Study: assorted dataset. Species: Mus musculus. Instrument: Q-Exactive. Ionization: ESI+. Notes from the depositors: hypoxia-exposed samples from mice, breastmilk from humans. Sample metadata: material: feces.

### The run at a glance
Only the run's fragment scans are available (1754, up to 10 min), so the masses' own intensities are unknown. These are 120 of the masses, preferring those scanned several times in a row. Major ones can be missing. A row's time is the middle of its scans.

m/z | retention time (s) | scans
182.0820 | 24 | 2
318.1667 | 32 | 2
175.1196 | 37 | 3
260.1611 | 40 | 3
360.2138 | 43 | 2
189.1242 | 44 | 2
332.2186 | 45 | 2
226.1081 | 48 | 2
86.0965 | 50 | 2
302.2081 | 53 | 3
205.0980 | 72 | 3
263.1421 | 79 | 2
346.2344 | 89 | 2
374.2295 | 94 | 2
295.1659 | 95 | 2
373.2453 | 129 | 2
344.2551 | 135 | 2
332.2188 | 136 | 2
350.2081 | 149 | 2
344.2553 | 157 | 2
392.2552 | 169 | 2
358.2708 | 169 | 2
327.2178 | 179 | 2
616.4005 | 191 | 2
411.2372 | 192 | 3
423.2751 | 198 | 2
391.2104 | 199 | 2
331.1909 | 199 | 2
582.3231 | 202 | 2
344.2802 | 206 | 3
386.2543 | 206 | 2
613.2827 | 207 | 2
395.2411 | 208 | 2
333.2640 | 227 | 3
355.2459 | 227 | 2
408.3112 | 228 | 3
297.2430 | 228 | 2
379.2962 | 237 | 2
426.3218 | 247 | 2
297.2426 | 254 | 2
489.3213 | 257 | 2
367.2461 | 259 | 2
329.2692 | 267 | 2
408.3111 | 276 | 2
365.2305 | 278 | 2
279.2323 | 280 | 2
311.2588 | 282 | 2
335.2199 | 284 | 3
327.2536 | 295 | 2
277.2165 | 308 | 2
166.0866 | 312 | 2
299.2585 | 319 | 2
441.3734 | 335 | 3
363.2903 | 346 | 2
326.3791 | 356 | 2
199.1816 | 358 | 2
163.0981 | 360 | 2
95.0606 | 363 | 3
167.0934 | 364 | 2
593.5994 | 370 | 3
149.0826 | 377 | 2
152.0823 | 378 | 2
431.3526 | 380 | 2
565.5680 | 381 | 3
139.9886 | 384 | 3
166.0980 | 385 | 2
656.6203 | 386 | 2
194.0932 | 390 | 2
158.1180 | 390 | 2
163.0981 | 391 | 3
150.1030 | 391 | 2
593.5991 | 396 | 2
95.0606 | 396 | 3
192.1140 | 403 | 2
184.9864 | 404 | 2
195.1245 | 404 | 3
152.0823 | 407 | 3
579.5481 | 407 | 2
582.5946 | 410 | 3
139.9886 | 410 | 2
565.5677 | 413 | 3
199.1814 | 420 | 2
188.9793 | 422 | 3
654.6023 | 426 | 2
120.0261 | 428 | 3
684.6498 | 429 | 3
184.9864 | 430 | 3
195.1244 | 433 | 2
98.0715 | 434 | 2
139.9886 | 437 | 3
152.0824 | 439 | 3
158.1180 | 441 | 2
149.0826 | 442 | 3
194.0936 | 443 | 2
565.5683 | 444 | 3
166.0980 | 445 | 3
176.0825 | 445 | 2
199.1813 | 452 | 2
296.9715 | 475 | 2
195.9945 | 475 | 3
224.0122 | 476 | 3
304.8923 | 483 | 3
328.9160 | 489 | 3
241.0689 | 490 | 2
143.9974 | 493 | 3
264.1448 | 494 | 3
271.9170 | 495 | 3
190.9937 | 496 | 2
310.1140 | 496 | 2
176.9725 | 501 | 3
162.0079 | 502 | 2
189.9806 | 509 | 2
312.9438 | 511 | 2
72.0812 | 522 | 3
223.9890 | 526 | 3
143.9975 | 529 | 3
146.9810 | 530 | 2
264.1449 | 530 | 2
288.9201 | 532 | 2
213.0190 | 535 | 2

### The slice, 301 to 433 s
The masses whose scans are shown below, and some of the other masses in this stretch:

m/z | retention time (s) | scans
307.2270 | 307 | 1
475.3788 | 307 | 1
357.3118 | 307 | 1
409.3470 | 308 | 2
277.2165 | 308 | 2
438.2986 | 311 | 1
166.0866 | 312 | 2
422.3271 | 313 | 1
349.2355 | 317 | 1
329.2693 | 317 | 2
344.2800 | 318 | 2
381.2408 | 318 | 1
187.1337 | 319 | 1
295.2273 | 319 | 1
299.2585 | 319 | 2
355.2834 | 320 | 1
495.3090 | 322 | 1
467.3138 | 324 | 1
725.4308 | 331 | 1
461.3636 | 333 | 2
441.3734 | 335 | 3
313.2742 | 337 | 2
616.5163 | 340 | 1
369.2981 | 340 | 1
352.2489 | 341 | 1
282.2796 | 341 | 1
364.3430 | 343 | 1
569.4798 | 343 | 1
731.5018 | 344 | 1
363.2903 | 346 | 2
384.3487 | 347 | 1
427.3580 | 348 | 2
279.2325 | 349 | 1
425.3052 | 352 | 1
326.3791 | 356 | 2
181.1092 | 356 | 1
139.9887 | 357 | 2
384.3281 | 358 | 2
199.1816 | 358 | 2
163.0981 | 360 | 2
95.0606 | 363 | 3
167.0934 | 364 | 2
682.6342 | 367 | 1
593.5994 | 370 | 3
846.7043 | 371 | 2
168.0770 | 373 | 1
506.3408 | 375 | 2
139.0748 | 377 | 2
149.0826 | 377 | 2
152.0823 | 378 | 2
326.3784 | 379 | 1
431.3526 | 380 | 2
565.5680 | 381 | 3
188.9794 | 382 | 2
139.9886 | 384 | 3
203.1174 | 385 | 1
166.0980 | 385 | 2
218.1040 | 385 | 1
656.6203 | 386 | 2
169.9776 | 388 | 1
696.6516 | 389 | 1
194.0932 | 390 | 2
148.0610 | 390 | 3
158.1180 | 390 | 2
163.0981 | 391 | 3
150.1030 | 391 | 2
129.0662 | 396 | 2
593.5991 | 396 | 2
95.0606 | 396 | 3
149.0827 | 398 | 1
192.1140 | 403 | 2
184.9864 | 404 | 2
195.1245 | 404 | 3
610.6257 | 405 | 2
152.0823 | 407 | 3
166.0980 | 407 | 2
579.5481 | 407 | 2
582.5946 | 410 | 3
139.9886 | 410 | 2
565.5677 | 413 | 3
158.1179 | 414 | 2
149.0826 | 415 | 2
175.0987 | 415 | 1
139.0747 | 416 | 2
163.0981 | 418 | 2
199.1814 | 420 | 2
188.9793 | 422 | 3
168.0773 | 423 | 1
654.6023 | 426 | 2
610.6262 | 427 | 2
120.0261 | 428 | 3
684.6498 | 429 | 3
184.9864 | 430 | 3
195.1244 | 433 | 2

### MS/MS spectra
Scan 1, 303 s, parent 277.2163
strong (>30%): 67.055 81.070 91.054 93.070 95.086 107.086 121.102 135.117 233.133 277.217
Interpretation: Precursor ion composition C18H29O2+; no structure assigned.
Fragment ions:
  67.055 C5H7+
  81.070 C6H9+
  91.054 C7H7+
  93.070 C7H9+
  95.086 C7H11+
  107.086 C8H11+
  121.102 C9H13+
  135.117 C10H15+
  277.217 C18H29O2+ (precursor)

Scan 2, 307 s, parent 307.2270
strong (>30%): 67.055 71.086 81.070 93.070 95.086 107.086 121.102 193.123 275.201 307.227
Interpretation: A weak lead: MG 16:3, C19H32O4, [M+H-H2O]+. Estimated probability 0.54.
Fragment ions:
  67.055 C5H7+
  71.086 C5H11+
  81.070 C6H9+
  93.070 C7H9+
  95.086 C7H11+
  107.086 C8H11+
  121.102 C9H13+
  193.123 C12H17O2+
  275.201 C18H27O2+ (loss of CH4O)
  307.227 C19H31O3+ (precursor)

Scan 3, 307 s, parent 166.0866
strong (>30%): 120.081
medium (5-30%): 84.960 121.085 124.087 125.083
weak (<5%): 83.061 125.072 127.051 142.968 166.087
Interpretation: The ion is C9H12NO2+. Estimated probability 1.00.
Fragment ions:
  120.081 C8H10N+ (loss of CH2O2)
  166.087 C9H12NO2+ (precursor)

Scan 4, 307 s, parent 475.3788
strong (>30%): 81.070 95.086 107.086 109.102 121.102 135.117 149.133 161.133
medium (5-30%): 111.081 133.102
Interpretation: The ion is C30H51O4+. Estimated probability 1.00. Class: Prenol lipids.
Fragment ions:
  81.070 C6H9+
  95.086 C7H11+
  107.086 C8H11+
  109.102 C8H13+
  111.081 C7H11O+
  121.102 C9H13+
  133.102 C10H13+
  135.117 C10H15+
  149.133 C11H17+
  161.133 C12H17+

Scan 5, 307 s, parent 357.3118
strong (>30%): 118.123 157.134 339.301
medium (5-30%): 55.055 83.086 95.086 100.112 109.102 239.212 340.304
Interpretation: Likely formula C20H40N2O3 ([M+H]+, ion C20H41N2O3+). Estimated probability 0.99.
Fragment ions:
  55.055 C4H7+
  83.086 C6H11+
  95.086 C7H11+
  100.112 C6H14N+
  109.102 C8H13+
  118.123 C6H16NO+
  157.134 C8H17N2O+
  239.212 C14H27N2O+
  339.301 C20H39N2O2+ (loss of H2O)

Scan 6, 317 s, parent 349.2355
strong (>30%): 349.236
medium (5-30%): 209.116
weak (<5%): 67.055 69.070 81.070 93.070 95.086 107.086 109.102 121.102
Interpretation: Likely formula C19H34O4 ([M+Na]+, ion C19H34NaO4+). Estimated probability 0.77.
Fragment ions:
  67.055 C5H7+
  69.070 C5H9+
  81.070 C6H9+
  93.070 C7H9+
  95.086 C7H11+
  107.086 C8H11+
  109.102 C8H13+
  121.102 C9H13+
  209.116 C10H18NaO3+
  349.236 C19H34NaO4+ (precursor)

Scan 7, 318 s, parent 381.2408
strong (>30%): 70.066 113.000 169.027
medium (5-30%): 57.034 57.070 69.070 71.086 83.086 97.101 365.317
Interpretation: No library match. Formula: undetermined. Low-mass fragments fit 97.101 C7H13+, 83.086 C6H11+, 71.086 C5H11+, 70.066 C4H8N+, 69.070 C5H9+, 57.070 C4H9+, 57.034 C3H5O+. Commonly read as 70.066 (proline immonium), though other structures fit.

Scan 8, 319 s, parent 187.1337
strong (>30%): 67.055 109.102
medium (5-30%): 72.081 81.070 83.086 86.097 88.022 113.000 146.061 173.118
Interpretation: Likely formula C10H18O3 ([M+H]+, ion C10H19O3+). Estimated probability 0.78.
Fragment ions:
  67.055 C5H7+
  81.070 C6H9+
  83.086 C6H11+
  109.102 C8H13+ (loss of C2H6O3)
  173.118 C9H17O3+ (loss of CH2)
Structure candidates for C10H18O3 [M+H]+, most likely first:
  Methyl 9-oxononanoate, COC(=O)CCCCCCCC=O 0.23
  something else 0.77

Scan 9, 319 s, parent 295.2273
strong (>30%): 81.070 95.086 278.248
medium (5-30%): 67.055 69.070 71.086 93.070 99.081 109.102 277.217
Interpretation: The ion is C18H31O3+. Estimated probability 1.00.
Fragment ions:
  67.055 C5H7+
  69.070 C5H9+
  71.086 C5H11+
  81.070 C6H9+
  93.070 C7H9+
  95.086 C7H11+
  99.081 C6H11O+
  109.102 C8H13+
  277.217 C18H29O2+ (loss of H2O)

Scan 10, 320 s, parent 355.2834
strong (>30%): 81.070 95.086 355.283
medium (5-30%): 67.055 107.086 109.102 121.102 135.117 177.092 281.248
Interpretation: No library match. Formula: undetermined. Low-mass fragments fit 135.117 C10H15+, 121.102 C9H13+, 109.102 C8H13+, 107.086 C8H11+, 95.086 C7H11+, 81.070 C6H9+, 67.055 C5H7+.

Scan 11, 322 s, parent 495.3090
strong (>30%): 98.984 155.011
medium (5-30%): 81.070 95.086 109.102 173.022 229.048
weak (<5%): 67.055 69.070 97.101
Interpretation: Likely formula C24H47O8P ([M+H]+, ion C24H48O8P+). Estimated probability 0.99.
Fragment ions:
  67.055 C5H7+
  69.070 C5H9+
  81.070 C6H9+
  95.086 C7H11+
  97.101 C7H13+
  98.984 H4O4P+
  109.102 C8H13+
  155.011 C3H8O5P+
  173.022 C3H10O6P+
  229.048 C6H14O7P+

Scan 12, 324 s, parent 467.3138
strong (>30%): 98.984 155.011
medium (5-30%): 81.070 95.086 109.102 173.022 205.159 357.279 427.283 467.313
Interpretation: Likely formula C28H44O4 ([M+Na]+, ion C28H44NaO4+). Estimated probability 0.89. Class: Prenol lipids. Another ion of the same compound would help confirm this.
Fragment ions:
  81.070 C6H9+
  95.086 C7H11+
  109.102 C8H13+
  173.022 C8H6NaO3+
  205.159 C14H21O+
  357.279 C24H37O2+
  427.283 C25H40NaO4+ (loss of C3H4)
  467.313 C28H44NaO4+ (precursor)

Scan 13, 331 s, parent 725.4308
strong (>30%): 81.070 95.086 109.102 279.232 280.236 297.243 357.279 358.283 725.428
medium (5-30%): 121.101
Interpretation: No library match. Formula: undetermined. Low-mass fragments fit 121.101 C9H13+, 109.102 C8H13+, 95.086 C7H11+, 81.070 C6H9+.

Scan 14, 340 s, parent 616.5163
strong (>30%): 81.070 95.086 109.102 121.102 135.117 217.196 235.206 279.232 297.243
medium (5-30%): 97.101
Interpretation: The ion is C35H70NO7+. Estimated probability 1.00.
Fragment ions:
  81.070 C6H9+
  95.086 C7H11+
  97.101 C7H13+
  109.102 C8H13+
  121.102 C9H13+
  135.117 C10H15+
  217.196 C16H25+
  235.206 C16H27O+
  279.232 C18H31O2+
  297.243 C18H33O3+

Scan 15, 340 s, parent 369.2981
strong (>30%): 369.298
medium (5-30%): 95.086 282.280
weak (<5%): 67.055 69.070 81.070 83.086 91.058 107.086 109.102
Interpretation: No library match. Formula: undetermined. Low-mass fragments fit 109.102 C8H13+, 107.086 C8H11+, 95.086 C7H11+, 83.086 C6H11+, 81.070 C6H9+, 69.070 C5H9+, 67.055 C5H7+.

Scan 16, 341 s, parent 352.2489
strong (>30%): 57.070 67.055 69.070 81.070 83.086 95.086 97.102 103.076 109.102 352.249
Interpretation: The ion is C20H34NO4+. Estimated probability 1.00.
Fragment ions:
  57.070 C4H9+
  67.055 C5H7+
  69.070 C5H9+
  81.070 C6H9+
  83.086 C6H11+
  95.086 C7H11+
  97.102 C7H13+
  103.076 C5H11O2+
  109.102 C8H13+
  352.249 C20H34NO4+ (precursor)

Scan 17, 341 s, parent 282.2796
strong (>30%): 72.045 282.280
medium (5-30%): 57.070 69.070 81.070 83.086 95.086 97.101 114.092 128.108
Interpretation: The ion is C18H36NO+. Estimated probability 1.00. Class: Fatty Acyls.
Fragment ions:
  57.070 C4H9+
  69.070 C5H9+
  72.045 C3H6NO+
  81.070 C6H9+
  83.086 C6H11+
  95.086 C7H11+
  97.101 C7H13+
  114.092 C6H12NO+
  128.108 C7H14NO+
  282.280 C18H36NO+ (precursor)

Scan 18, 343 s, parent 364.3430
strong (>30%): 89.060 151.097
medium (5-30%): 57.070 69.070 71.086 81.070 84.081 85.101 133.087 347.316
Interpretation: Tentatively 2-[2-(2-tetradecoxyethoxy)ethoxy]ethanol, CCCCCCCCCCCCCCOCCOCCOCCO or a related isomer (C20H42O4, [M+NH4]+). Estimated probability 0.61.
Fragment ions:
  57.070 C4H9+
  69.070 C5H9+
  71.086 C5H11+
  81.070 C6H9+
  85.101 C6H13+
  151.097 C6H15O4+
  347.316 C20H43O4+ (loss of NH3)

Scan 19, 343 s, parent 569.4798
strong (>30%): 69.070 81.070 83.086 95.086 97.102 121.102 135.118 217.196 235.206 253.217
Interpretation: Likely formula C34H64O6 ([M+H]+, ion C34H65O6+). Estimated probability 0.84.
Fragment ions:
  69.070 C5H9+
  81.070 C6H9+
  83.086 C6H11+
  95.086 C7H11+
  97.102 C7H13+
  121.102 C9H13+
  135.118 C10H15+
  217.196 C16H25+
  235.206 C16H27O+
  253.217 C16H29O2+

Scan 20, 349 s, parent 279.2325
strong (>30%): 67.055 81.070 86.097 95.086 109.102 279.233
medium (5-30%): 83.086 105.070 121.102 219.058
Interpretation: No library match. Formula: undetermined. Low-mass fragments fit 121.102 C9H13+, 109.102 C8H13+, 105.070 C8H9+, 95.086 C7H11+, 86.097 C5H12N+, 83.086 C6H11+, 81.070 C6H9+, 67.055 C5H7+. Commonly read as 86.097 (leucine or isoleucine immonium), though other structures fit.

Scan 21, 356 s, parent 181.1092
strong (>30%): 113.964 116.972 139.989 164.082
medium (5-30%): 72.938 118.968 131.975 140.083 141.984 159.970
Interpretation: Best ion formula, uncertain: C8H13N4O+. The call may need more than this one scan. Much of the strong signal is not assigned to this ion.

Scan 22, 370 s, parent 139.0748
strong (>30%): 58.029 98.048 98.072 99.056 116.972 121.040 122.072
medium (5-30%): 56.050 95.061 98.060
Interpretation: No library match. Formula: undetermined. Low-mass fragments fit 122.072 C6H8N3+, 99.056 C4H7N2O+, 98.072 C4H8N3+, 98.060 C5H8NO+, 95.061 C5H7N2+.

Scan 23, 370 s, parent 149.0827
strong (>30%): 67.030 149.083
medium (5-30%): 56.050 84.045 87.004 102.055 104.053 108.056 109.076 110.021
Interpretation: The ion is C7H9N4+. A better scan would help confirm this. Estimated probability 0.97.
Fragment ions:
  56.050 C3H6N+ (loss of C4H3N3)
  67.030 C3H3N2+ (loss of C4H6N2)
  108.056 C5H6N3+ (loss of C2H3N)
  109.076 C6H9N2+ (loss of CN2)
  149.083 C7H9N4+ (precursor)

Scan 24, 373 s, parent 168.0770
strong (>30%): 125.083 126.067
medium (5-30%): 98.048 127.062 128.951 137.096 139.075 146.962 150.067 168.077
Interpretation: Likely formula C7H9N3O2 ([M+H]+, ion C7H10N3O2+).

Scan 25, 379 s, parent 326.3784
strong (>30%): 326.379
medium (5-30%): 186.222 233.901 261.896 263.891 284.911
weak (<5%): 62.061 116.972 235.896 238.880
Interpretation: The ion is C22H48N+. A better scan would help confirm this.

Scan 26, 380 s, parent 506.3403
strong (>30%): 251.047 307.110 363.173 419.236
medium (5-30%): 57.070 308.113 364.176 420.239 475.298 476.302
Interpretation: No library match. Formula candidates: C29H49NO4P+ 0.28. Mass differences fit CH5N to 475.298. Low-mass fragments fit 57.070 C4H9+.

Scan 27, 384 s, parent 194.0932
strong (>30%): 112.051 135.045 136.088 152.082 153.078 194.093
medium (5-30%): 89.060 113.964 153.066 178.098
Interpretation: Likely formula C9H11N3O2 ([M+H]+, ion C9H12N3O2+). Estimated probability 0.81.
Fragment ions:
  112.051 C4H6N3O+ (loss of C5H6O)
  135.045 C8H7O2+ (loss of CH5N3)
  136.088 C7H10N3+ (loss of C2H2O2)
  152.082 C7H10N3O+ (loss of C2H2O)
  153.066 C7H9N2O2+ (loss of C2H3N)
  194.093 C9H12N3O2+ (precursor)

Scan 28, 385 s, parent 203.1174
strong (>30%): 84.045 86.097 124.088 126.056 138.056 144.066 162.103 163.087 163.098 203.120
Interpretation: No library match. Formula: undetermined. Low-mass fragments fit 163.098 C8H11N4+, 162.103 C9H12N3+, 144.066 C6H10NO3+, 86.097 C5H12N+, 84.045 C4H6NO+. Commonly read as 86.097 (leucine or isoleucine immonium), 84.045 (glutamate or glutamine fragment), though other structures fit.

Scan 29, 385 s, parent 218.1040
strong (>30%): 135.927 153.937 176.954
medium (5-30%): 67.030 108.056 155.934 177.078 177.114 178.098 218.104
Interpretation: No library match. Formula: undetermined. Low-mass fragments fit 108.056 C5H6N3+, 67.030 C3H3N2+.

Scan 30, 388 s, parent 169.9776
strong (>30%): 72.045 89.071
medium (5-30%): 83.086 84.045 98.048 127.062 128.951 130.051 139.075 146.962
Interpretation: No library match. Formula: undetermined.

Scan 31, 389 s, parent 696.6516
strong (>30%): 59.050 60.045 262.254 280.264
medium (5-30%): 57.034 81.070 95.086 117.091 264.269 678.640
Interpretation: Likely formula C43H85NO5 ([M+H]+, ion C43H86NO5+). Estimated probability 0.96.
Fragment ions:
  57.034 C3H5O+
  59.050 C3H7O+
  60.045 C2H6NO+
  81.070 C6H9+
  95.086 C7H11+
  117.091 C6H13O2+
  262.254 C18H32N+
  264.269 C18H34N+
  280.264 C18H34NO+
  678.640 C43H84NO4+ (loss of H2O)

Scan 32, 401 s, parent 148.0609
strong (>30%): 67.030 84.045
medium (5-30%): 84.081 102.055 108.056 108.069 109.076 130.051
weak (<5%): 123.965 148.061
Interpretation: The ion is C5H10NO4+.

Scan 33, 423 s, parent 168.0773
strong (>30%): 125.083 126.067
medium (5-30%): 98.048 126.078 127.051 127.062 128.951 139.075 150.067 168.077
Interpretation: Likely formula C7H9N3O2 ([M+H]+, ion C7H10N3O2+).

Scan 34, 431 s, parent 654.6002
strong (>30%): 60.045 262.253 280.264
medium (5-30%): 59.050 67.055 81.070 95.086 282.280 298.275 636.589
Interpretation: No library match. Formula: undetermined. Low-mass fragments fit 95.086 C7H11+, 81.070 C6H9+, 67.055 C5H7+, 60.045 C2H6NO+, 59.050 C3H7O+.

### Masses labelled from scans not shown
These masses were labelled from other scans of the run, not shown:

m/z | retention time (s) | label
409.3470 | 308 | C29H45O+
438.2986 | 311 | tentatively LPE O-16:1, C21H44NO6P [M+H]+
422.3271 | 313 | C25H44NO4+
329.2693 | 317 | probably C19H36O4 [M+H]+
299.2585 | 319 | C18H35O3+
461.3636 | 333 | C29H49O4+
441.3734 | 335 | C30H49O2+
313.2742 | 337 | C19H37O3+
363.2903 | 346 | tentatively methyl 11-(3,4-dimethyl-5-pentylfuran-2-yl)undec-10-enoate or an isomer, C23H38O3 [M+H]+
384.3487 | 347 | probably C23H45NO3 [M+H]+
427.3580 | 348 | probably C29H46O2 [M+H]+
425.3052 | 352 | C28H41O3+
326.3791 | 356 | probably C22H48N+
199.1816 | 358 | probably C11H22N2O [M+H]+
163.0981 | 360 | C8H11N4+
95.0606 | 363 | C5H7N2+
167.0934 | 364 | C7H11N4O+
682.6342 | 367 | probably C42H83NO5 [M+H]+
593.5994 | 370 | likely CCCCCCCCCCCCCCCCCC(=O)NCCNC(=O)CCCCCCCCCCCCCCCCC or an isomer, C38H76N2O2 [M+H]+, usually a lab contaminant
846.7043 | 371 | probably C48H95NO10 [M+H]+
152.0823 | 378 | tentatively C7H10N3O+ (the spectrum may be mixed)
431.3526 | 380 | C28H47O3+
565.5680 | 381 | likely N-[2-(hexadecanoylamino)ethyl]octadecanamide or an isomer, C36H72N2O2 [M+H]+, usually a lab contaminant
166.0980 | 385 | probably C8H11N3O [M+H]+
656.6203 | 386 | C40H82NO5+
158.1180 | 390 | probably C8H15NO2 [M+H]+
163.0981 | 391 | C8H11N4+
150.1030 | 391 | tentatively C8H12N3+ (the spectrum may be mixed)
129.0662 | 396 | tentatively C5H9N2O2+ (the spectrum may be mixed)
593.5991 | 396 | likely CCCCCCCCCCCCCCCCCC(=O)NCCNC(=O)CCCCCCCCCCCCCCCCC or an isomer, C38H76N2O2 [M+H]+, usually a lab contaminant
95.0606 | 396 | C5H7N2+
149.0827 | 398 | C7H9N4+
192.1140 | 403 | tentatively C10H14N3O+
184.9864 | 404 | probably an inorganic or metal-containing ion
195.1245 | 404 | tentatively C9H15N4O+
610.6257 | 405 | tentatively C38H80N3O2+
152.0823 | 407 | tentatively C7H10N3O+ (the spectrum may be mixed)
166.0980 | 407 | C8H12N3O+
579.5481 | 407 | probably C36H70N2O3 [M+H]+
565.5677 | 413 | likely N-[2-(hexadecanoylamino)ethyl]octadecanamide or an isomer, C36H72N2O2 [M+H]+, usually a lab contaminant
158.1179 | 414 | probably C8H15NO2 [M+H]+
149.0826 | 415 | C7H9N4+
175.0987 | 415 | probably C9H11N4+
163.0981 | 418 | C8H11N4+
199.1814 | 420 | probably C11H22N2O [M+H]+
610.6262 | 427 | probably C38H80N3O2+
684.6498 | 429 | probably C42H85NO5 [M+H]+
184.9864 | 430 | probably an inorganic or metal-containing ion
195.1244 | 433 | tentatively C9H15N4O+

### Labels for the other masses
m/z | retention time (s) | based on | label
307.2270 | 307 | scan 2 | tentatively MG 16:3, C19H32O4 [M+H-H2O]+
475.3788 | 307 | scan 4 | C30H51O4+
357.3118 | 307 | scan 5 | probably C20H40N2O3 [M+H]+
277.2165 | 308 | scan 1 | C18H29O2+
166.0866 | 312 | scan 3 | C9H12NO2+
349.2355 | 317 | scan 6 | probably C19H34O4 [M+Na]+
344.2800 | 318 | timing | probably [M+NH4]+ of the molecule that gives 349.2355 (C19H34O4)
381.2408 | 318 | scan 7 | no label
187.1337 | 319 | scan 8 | probably C10H18O3 [M+H]+
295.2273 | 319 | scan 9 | C18H31O3+
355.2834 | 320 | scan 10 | no label
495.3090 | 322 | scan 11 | probably C24H47O8P [M+H]+
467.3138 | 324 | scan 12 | probably C28H44O4 [M+Na]+
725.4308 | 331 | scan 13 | no label
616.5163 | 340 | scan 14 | C35H70NO7+
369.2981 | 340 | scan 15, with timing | probably [M+Na]+ of the molecule that gives 364.3430 (tentatively 2-[2-(2-tetradecoxyethoxy)ethoxy]ethanol or an isomer), usually a lab contaminant
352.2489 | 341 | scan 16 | C20H34NO4+
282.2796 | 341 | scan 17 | C18H36NO+
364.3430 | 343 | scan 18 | tentatively 2-[2-(2-tetradecoxyethoxy)ethoxy]ethanol or an isomer, C20H42O4 [M+NH4]+, usually a lab contaminant
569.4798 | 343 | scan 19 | probably C34H64O6 [M+H]+
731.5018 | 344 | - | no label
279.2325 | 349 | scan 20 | no label
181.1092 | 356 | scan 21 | tentatively C8H13N4O+ (the spectrum may be mixed)
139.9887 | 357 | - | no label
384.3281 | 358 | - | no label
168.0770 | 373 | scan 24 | probably C7H9N3O2 [M+H]+
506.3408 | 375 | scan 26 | no label
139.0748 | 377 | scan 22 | no label
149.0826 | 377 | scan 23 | probably C7H9N4+
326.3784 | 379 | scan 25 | probably C22H48N+
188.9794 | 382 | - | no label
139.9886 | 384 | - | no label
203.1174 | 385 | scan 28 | no label
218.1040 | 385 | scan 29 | no label
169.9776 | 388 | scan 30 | no label
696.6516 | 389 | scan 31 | probably C43H85NO5 [M+H]+
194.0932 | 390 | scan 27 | probably C9H11N3O2 [M+H]+
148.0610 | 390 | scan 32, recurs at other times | probably C5H10NO4+ (perhaps background, or a peak's tail)
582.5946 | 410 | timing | probably [M+NH4]+ of the molecule that gives 565.5677 (likely N-[2-(hexadecanoylamino)ethyl]octadecanamide or an isomer), usually a lab contaminant
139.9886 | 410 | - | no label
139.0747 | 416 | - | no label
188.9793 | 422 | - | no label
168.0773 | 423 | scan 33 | probably C7H9N3O2 [M+H]+
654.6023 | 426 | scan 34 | no label
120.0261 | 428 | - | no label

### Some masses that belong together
- At 317 s, 2 masses probably come from one molecule, C19H34O4: 349.2355 [M+Na]+ and 344.2800 [M+NH4]+.
- At 343 s, 2 masses probably come from one molecule, tentatively 2-[2-(2-tetradecoxyethoxy)ethoxy]ethanol or an isomer (C20H42O4), usually a lab contaminant: 364.3430 [M+NH4]+ and 369.2981 [M+Na]+.
- At 413 s, 2 masses probably come from one molecule, likely N-[2-(hexadecanoylamino)ethyl]octadecanamide or an isomer (C36H72N2O2), usually a lab contaminant: 565.5677 [M+H]+ and 582.5946 [M+NH4]+.